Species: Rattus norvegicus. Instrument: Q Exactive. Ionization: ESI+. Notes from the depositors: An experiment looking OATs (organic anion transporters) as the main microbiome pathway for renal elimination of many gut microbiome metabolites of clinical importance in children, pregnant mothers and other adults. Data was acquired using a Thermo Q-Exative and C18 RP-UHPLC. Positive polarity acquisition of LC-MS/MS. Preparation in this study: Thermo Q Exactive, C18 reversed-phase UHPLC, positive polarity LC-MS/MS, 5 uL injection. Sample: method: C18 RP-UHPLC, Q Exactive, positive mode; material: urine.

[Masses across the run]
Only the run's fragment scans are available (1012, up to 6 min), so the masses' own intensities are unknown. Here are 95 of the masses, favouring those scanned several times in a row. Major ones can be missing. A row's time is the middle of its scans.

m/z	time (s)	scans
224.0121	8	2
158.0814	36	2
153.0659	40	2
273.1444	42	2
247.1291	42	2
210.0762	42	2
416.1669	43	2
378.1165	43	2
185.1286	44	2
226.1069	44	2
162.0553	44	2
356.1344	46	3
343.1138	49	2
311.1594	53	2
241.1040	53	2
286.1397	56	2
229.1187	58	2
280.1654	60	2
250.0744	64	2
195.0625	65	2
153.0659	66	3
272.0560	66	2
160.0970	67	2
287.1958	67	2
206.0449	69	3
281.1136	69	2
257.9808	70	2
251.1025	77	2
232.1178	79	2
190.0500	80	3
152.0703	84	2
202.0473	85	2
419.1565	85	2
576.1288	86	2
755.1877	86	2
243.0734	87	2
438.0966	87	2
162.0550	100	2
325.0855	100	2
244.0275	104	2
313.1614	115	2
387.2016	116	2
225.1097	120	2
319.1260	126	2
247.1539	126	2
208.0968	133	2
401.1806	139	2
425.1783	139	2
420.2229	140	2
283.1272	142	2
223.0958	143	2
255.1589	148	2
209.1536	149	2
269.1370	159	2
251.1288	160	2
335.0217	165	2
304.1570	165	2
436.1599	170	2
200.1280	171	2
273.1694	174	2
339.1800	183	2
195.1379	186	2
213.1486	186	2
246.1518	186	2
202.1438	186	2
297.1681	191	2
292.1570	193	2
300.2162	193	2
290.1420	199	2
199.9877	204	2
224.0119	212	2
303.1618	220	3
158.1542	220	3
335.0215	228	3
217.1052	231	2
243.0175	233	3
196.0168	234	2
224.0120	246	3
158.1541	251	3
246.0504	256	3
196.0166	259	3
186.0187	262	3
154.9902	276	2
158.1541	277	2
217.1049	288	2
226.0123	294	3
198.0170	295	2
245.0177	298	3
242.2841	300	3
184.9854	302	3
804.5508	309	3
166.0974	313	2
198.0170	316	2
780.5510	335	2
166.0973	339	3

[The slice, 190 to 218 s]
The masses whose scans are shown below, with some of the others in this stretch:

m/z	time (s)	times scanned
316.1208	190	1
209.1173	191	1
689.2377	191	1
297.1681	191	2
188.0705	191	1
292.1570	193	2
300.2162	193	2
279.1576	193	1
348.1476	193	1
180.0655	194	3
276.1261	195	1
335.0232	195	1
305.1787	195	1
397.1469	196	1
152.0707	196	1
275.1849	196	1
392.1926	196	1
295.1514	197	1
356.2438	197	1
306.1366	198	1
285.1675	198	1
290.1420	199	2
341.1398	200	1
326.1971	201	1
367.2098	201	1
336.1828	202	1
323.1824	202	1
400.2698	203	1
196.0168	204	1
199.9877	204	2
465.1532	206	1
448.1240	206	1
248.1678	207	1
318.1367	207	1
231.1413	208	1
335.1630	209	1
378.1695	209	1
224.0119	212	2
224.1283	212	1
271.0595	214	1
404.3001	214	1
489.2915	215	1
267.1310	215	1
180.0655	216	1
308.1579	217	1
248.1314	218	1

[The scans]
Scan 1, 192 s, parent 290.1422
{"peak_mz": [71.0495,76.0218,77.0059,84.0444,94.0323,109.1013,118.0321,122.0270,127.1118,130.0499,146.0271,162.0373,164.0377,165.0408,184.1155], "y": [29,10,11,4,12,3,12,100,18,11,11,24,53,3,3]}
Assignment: C13H24NO4S+; most likely C13H23NO4S as [M+H]+. No structure assigned. Estimated probability 0.93. Class: Carboxylic acids and derivatives.
Peak assignments:
164.0377 C5H10NO3S+
146.0271 C5H8NO2S+
130.0499 C5H8NO3+
127.1118 C8H15O+
122.0270 C3H8NO2S+
118.0321 C4H8NOS+
94.0323 C2H8NOS+
84.0444 C4H6NO+
77.0059 C2H5OS+
76.0218 C2H6NS+
71.0495 C4H7O+

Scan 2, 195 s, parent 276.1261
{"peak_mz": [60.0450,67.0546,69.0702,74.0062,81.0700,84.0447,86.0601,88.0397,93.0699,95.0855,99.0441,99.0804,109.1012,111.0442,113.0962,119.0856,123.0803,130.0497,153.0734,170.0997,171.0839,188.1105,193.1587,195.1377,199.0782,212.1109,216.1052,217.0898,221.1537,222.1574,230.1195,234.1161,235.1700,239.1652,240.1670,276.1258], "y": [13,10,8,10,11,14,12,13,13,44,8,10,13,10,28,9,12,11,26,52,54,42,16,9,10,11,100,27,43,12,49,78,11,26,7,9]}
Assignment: Tentative composition C12H22NO4S+. Estimated probability 0.84.
Peak assignments:
276.1258 C12H22NO4S+ (precursor)
234.1161 C10H20NO3S+
217.0898 C10H17O3S+
216.1052 C10H18NO2S+
212.1109 C11H18NOS+
199.0782 C10H15O2S+
195.1377 C12H19O2+
188.1105 C9H18NOS+
171.0839 C9H15OS+
170.0997 C9H16NS+
153.0734 C9H13S+
130.0497 C5H8NO3+
123.0803 C8H11O+
119.0856 C9H11+
113.0962 C7H13O+
111.0442 C6H7O2+
109.1012 C8H13+
99.0804 C6H11O+
99.0441 C5H7O2+
95.0855 C7H11+
93.0699 C7H9+
88.0397 C3H6NO2+
86.0601 C4H8NO+
84.0447 C4H6NO+
81.0700 C6H9+
74.0062 C2H4NS+
69.0702 C5H9+
67.0546 C5H7+
60.0450 C2H6NO+

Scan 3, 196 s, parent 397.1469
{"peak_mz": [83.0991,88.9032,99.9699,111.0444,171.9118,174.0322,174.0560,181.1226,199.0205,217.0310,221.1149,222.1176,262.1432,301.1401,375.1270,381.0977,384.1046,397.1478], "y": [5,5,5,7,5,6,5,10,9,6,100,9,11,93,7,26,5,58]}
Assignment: C17H26NaO9+; most likely C17H26O9 as [M+Na]+. No structure assigned. Estimated probability 0.92.
Peak assignments:
397.1478 C17H26NaO9+ (precursor)
301.1401 C16H22NaO4+
221.1149 C11H18NaO3+
217.0310 C6H10NaO7+
199.0205 C6H8NaO6+
181.1226 C11H17O2+
111.0444 C6H7O2+

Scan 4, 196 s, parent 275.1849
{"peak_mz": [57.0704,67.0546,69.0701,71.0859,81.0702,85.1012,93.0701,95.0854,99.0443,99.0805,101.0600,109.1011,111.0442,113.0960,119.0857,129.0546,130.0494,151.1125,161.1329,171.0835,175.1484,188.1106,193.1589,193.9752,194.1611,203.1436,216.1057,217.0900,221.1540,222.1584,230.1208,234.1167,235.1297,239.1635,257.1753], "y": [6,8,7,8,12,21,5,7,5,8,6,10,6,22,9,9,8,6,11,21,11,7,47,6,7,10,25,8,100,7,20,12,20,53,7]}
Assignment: C14H27O5+; most likely C14H26O5 as [M+H]+. No structure assigned. Estimated probability 0.96.
Peak assignments:
257.1753 C14H25O4+
239.1635 C14H23O3+
221.1540 C14H21O2+
203.1436 C14H19O+
193.1589 C13H21O+
175.1484 C13H19+
161.1329 C12H17+
151.1125 C10H15O+
129.0546 C6H9O3+
119.0857 C9H11+
113.0960 C7H13O+
111.0442 C6H7O2+
109.1011 C8H13+
101.0600 C5H9O2+
99.0805 C6H11O+
99.0443 C5H7O2+
95.0854 C7H11+
93.0701 C7H9+
85.1012 C6H13+
81.0702 C6H9+
71.0859 C5H11+
69.0701 C5H9+
67.0546 C5H7+
57.0704 C4H9+
Structure candidates for C14H26O5 [M+H]+, most likely first:
CCCCCCC(O)C(O)C(O)C1CCCC(=O)O1 (in silico) (13%)
CCCCCC(O)C1CC(O)C(CCCC(=O)O)O1 (11%)
none of these (76%)

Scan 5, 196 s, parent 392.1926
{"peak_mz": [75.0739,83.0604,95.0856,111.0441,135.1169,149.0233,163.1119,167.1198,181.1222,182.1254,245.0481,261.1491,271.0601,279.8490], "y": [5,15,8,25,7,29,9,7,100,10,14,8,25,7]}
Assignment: Elutes with scan 3, and together they fit one molecule, C17H26O9, as [M+Na]+ there and [M+NH4]+ here. The ion is then C17H30NO9+.
Peak assignments:
261.1491 C16H21O3+
181.1222 C11H17O2+
163.1119 C11H15O+
149.0233 C8H5O3+
135.1169 C10H15+
111.0441 C6H7O2+
95.0856 C7H11+

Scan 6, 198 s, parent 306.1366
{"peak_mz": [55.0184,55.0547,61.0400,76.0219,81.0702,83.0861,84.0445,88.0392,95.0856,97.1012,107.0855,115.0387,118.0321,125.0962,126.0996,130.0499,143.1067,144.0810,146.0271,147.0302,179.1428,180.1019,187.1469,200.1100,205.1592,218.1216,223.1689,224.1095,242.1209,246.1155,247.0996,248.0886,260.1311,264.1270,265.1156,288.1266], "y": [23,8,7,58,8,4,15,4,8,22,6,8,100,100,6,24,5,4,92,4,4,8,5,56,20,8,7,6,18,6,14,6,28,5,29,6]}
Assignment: C13H24NO5S+; most likely C13H23NO5S as [M+H]+. No structure assigned. Estimated probability 0.95. Class: Carboxylic acids and derivatives.
Peak assignments:
288.1266 C13H22NO4S+
264.1270 C11H22NO4S+
260.1311 C12H22NO3S+
247.0996 C11H19O4S+
246.1155 C11H20NO3S+
242.1209 C12H20NO2S+
224.1095 C12H18NOS+
218.1216 C10H20NO2S+
200.1100 C10H18NOS+
180.1019 C10H14NO2+
179.1428 C12H19O+
146.0271 C5H8NO2S+
144.0810 C10H10N+
143.1067 C8H15O2+
130.0499 C5H8NO3+
125.0962 C8H13O+
118.0321 C4H8NOS+
115.0387 C5H7O3+
107.0855 C8H11+
97.1012 C7H13+
95.0856 C7H11+
88.0392 C3H6NO2+
84.0445 C4H6NO+
83.0861 C6H11+
81.0702 C6H9+
76.0219 C2H6NS+
55.0547 C4H7+
55.0184 C3H3O+

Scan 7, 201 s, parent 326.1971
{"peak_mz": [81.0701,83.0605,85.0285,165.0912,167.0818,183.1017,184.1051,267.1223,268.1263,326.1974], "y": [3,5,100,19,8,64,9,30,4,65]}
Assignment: Level 3: CAR 10:3;O | C17H27NO5 | [M+H]+.
Peak assignments:
326.1974 C17H28NO5+ (precursor)
267.1223 C14H19O5+
183.1017 C10H15O3+
165.0912 C10H13O2+
85.0285 C4H5O2+

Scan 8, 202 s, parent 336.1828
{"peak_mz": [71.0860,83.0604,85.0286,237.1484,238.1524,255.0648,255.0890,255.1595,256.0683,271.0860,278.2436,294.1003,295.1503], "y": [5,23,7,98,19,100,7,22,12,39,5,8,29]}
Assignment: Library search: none. Formula: undetermined. By mass alone: 85.0286 C4H5O2+, 83.0604 C4H7N2+, 71.0860 C5H11+.

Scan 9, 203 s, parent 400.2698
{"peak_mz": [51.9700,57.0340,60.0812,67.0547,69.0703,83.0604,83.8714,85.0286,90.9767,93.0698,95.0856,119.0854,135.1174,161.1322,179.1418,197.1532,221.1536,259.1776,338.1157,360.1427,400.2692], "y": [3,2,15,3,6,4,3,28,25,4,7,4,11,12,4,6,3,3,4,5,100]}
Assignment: CAR 14:2;O2, C21H37NO6, [M+H]+; acylcarnitine by its class-specific fragments. Only the carbons, unsaturation and extra oxygens of the chain are known.
Peak assignments:
400.2692 C21H38NO6+ (precursor)
221.1536 C14H21O2+
197.1532 C12H21O2+
161.1322 C12H17+
135.1174 C10H15+
119.0854 C9H11+
95.0856 C7H11+
93.0698 C7H9+
85.0286 C4H5O2+
69.0703 C5H9+
67.0547 C5H7+
60.0812 C3H10N+
57.0340 C3H5O+

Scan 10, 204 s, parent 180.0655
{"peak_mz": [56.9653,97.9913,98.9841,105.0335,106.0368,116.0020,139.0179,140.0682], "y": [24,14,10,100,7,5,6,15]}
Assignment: Ion formula C9H10NO3+; adduct and structure open. Estimated probability 0.98. Class: Benzene and substituted derivatives.
Peak assignments:
105.0335 C7H5O+

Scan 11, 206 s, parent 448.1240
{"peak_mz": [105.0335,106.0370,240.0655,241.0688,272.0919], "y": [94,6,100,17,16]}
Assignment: C21H22NO10+; most likely C21H21NO10 as [M+H]+. No structure assigned. Estimated probability 0.98.
Peak assignments:
272.0919 C15H14NO4+
240.0655 C14H10NO3+
105.0335 C7H5O+

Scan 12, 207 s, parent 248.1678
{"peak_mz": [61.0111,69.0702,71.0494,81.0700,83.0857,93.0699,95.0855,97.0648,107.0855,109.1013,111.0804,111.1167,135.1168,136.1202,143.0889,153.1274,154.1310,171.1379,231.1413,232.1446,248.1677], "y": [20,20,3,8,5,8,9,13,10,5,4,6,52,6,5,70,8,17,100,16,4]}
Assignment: Ion formula C12H26NO2S+; adduct and structure open. Estimated probability 0.98.
Peak assignments:
248.1677 C12H26NO2S+ (precursor)
231.1413 C12H23O2S+
171.1379 C10H19O2+
153.1274 C10H17O+
143.0889 C8H15S+
135.1168 C10H15+
111.1167 C8H15+
111.0804 C7H11O+
109.1013 C8H13+
107.0855 C8H11+
97.0648 C6H9O+
95.0855 C7H11+
93.0699 C7H9+
83.0857 C6H11+
81.0700 C6H9+
69.0702 C5H9+
61.0111 C2H5S+

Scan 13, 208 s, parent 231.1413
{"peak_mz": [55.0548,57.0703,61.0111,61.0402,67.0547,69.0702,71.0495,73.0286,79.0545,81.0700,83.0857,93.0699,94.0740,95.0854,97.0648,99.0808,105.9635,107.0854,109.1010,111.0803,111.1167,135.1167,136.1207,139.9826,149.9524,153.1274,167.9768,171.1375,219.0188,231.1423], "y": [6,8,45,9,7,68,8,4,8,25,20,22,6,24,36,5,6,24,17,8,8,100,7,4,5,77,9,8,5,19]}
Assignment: Ion formula C12H23O2S+; adduct and structure open. Estimated probability 0.99.
Peak assignments:
231.1423 C12H23O2S+ (precursor)
171.1375 C10H19O2+
153.1274 C10H17O+
135.1167 C10H15+
111.1167 C8H15+
111.0803 C7H11O+
109.1010 C8H13+
107.0854 C8H11+
99.0808 C6H11O+
97.0648 C6H9O+
95.0854 C7H11+
93.0699 C7H9+
83.0857 C6H11+
81.0700 C6H9+
79.0545 C6H7+
71.0495 C4H7O+
69.0702 C5H9+
67.0547 C5H7+
61.0111 C2H5S+
57.0703 C4H9+
55.0548 C4H7+

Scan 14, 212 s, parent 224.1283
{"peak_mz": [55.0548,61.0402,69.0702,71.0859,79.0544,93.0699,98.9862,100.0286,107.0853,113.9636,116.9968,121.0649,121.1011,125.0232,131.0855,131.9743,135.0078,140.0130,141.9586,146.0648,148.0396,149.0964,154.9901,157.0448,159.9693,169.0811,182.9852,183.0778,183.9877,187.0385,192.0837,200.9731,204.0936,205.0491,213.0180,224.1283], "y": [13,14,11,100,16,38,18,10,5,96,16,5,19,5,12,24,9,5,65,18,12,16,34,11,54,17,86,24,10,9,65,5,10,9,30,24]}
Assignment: Tentative composition C12H18NO3+. Some main peaks are unassigned, so the spectrum may be mixed.

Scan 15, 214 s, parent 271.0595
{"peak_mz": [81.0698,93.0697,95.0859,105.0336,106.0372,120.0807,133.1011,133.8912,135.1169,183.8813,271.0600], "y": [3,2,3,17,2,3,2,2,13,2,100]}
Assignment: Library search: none. Formula: undetermined. By mass alone: 120.0807 C8H10N+, 81.0698 C6H9+. Commonly read as 120.0807 (phenylalanine immonium), though other structures fit.

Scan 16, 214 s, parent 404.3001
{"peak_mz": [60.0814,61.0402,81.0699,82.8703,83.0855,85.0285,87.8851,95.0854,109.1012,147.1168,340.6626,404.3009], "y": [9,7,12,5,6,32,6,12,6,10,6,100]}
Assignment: [M+H]+ of CAR 14:0;O2, C21H41NO6 (rule-based lipid annotation).
Peak assignments:
404.3009 C21H42NO6+ (precursor)
147.1168 C11H15+
109.1012 C8H13+
95.0854 C7H11+
85.0285 C4H5O2+
83.0855 C6H11+
81.0699 C6H9+
60.0814 C3H10N+

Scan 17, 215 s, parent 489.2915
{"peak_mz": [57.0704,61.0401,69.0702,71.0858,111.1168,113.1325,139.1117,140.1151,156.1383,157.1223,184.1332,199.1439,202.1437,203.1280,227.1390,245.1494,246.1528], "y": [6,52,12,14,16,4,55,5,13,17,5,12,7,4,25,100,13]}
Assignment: Ion formula C22H41N4O8+; adduct and structure open. Estimated probability 0.92. Class: Carboxylic acids and derivatives.
Peak assignments:
245.1494 C11H21N2O4+
227.1390 C11H19N2O3+
202.1437 C10H20NO3+
199.1439 C10H19N2O2+
184.1332 C10H18NO2+
157.1223 C9H17O2+
156.1383 C9H18NO+
139.1117 C9H15O+
111.1168 C8H15+
71.0858 C5H11+
69.0702 C5H9+
57.0704 C4H9+

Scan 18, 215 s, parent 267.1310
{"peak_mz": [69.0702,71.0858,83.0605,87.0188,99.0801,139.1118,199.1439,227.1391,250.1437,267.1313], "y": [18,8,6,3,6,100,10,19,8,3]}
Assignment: Tentatively 2-(carbamoylcarbamoyl)-2-ethyl-3-methylhexanoic acid, CCCC(C)C(CC)(C(=O)O)C(=O)NC(N)=O (C11H20N2O4, [M+Na]+). Another ion of the same compound would help confirm this. Estimated probability 0.60.
Peak assignments:
267.1313 C11H20N2NaO4+ (precursor)
227.1391 C11H19N2O3+
199.1439 C10H19N2O2+
139.1118 C9H15O+
99.0801 C6H11O+
83.0605 C4H7N2+
71.0858 C5H11+
69.0702 C5H9+

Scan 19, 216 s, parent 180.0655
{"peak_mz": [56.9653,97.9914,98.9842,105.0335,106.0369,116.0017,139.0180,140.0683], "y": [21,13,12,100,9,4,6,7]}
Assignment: Ion formula C9H10NO3+; adduct and structure open. Estimated probability 0.98. Class: Benzene and substituted derivatives.
Peak assignments:
105.0335 C7H5O+

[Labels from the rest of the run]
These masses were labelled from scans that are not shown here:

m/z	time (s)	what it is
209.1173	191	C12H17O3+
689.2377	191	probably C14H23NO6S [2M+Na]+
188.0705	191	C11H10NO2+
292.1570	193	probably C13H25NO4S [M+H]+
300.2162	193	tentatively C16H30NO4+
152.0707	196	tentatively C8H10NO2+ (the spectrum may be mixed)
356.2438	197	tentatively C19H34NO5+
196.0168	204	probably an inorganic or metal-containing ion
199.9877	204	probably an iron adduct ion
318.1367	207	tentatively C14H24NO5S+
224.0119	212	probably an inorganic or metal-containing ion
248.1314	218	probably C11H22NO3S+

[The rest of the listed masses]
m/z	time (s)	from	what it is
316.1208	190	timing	probably [M+H-H2O]+ of the molecule that gives 689.2377 (C14H23NO6S)
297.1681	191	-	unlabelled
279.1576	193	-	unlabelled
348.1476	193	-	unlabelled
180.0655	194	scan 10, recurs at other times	C9H10NO3+ (perhaps background, or a peak's tail)
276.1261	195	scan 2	tentatively C12H22NO4S+
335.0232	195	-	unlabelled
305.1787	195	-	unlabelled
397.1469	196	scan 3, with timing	probably [M+Na]+ of the molecule that gives 392.1926 (C17H26O9)
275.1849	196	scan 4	probably C14H26O5 [M+H]+
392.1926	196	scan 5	probably C17H26O9 [M+NH4]+
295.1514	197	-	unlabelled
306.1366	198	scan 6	probably C13H23NO5S [M+H]+
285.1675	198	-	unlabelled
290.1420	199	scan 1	probably C13H23NO4S [M+H]+
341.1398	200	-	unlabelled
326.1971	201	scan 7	CAR 10:3;O, C17H27NO5 [M+H]+
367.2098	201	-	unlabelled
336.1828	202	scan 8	unlabelled
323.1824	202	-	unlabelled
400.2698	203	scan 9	CAR 14:2;O2, C21H37NO6 [M+H]+
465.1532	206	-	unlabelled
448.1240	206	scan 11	probably C21H21NO10 [M+H]+
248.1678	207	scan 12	C12H26NO2S+
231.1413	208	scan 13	C12H23O2S+
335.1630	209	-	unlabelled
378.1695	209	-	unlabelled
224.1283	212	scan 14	tentatively C12H18NO3+ (the spectrum may be mixed)
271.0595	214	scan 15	unlabelled
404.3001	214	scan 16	CAR 14:0;O2, C21H41NO6 [M+H]+
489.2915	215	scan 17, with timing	probably [2M+H]+ of the molecule that gives 267.1310 (C11H20N2O4)
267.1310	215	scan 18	tentatively 2-(carbamoylcarbamoyl)-2-ethyl-3-methylhexanoic acid, C11H20N2O4 [M+Na]+
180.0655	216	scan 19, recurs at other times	C9H10NO3+ (perhaps background, or a peak's tail)
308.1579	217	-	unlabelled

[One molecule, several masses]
- At 191 s, 2 masses probably come from one molecule, C14H23NO6S: 689.2377 [2M+Na]+ and 316.1208 [M+H-H2O]+.
- At 196 s, 2 masses probably come from one molecule, C17H26O9: 392.1926 [M+NH4]+ and 397.1469 [M+Na]+.
- At 215 s, 2 masses probably come from one molecule, tentatively 2-(carbamoylcarbamoyl)-2-ethyl-3-methylhexanoic acid (C11H20N2O4): 267.1310 [M+Na]+ and 489.2915 [2M+H]+.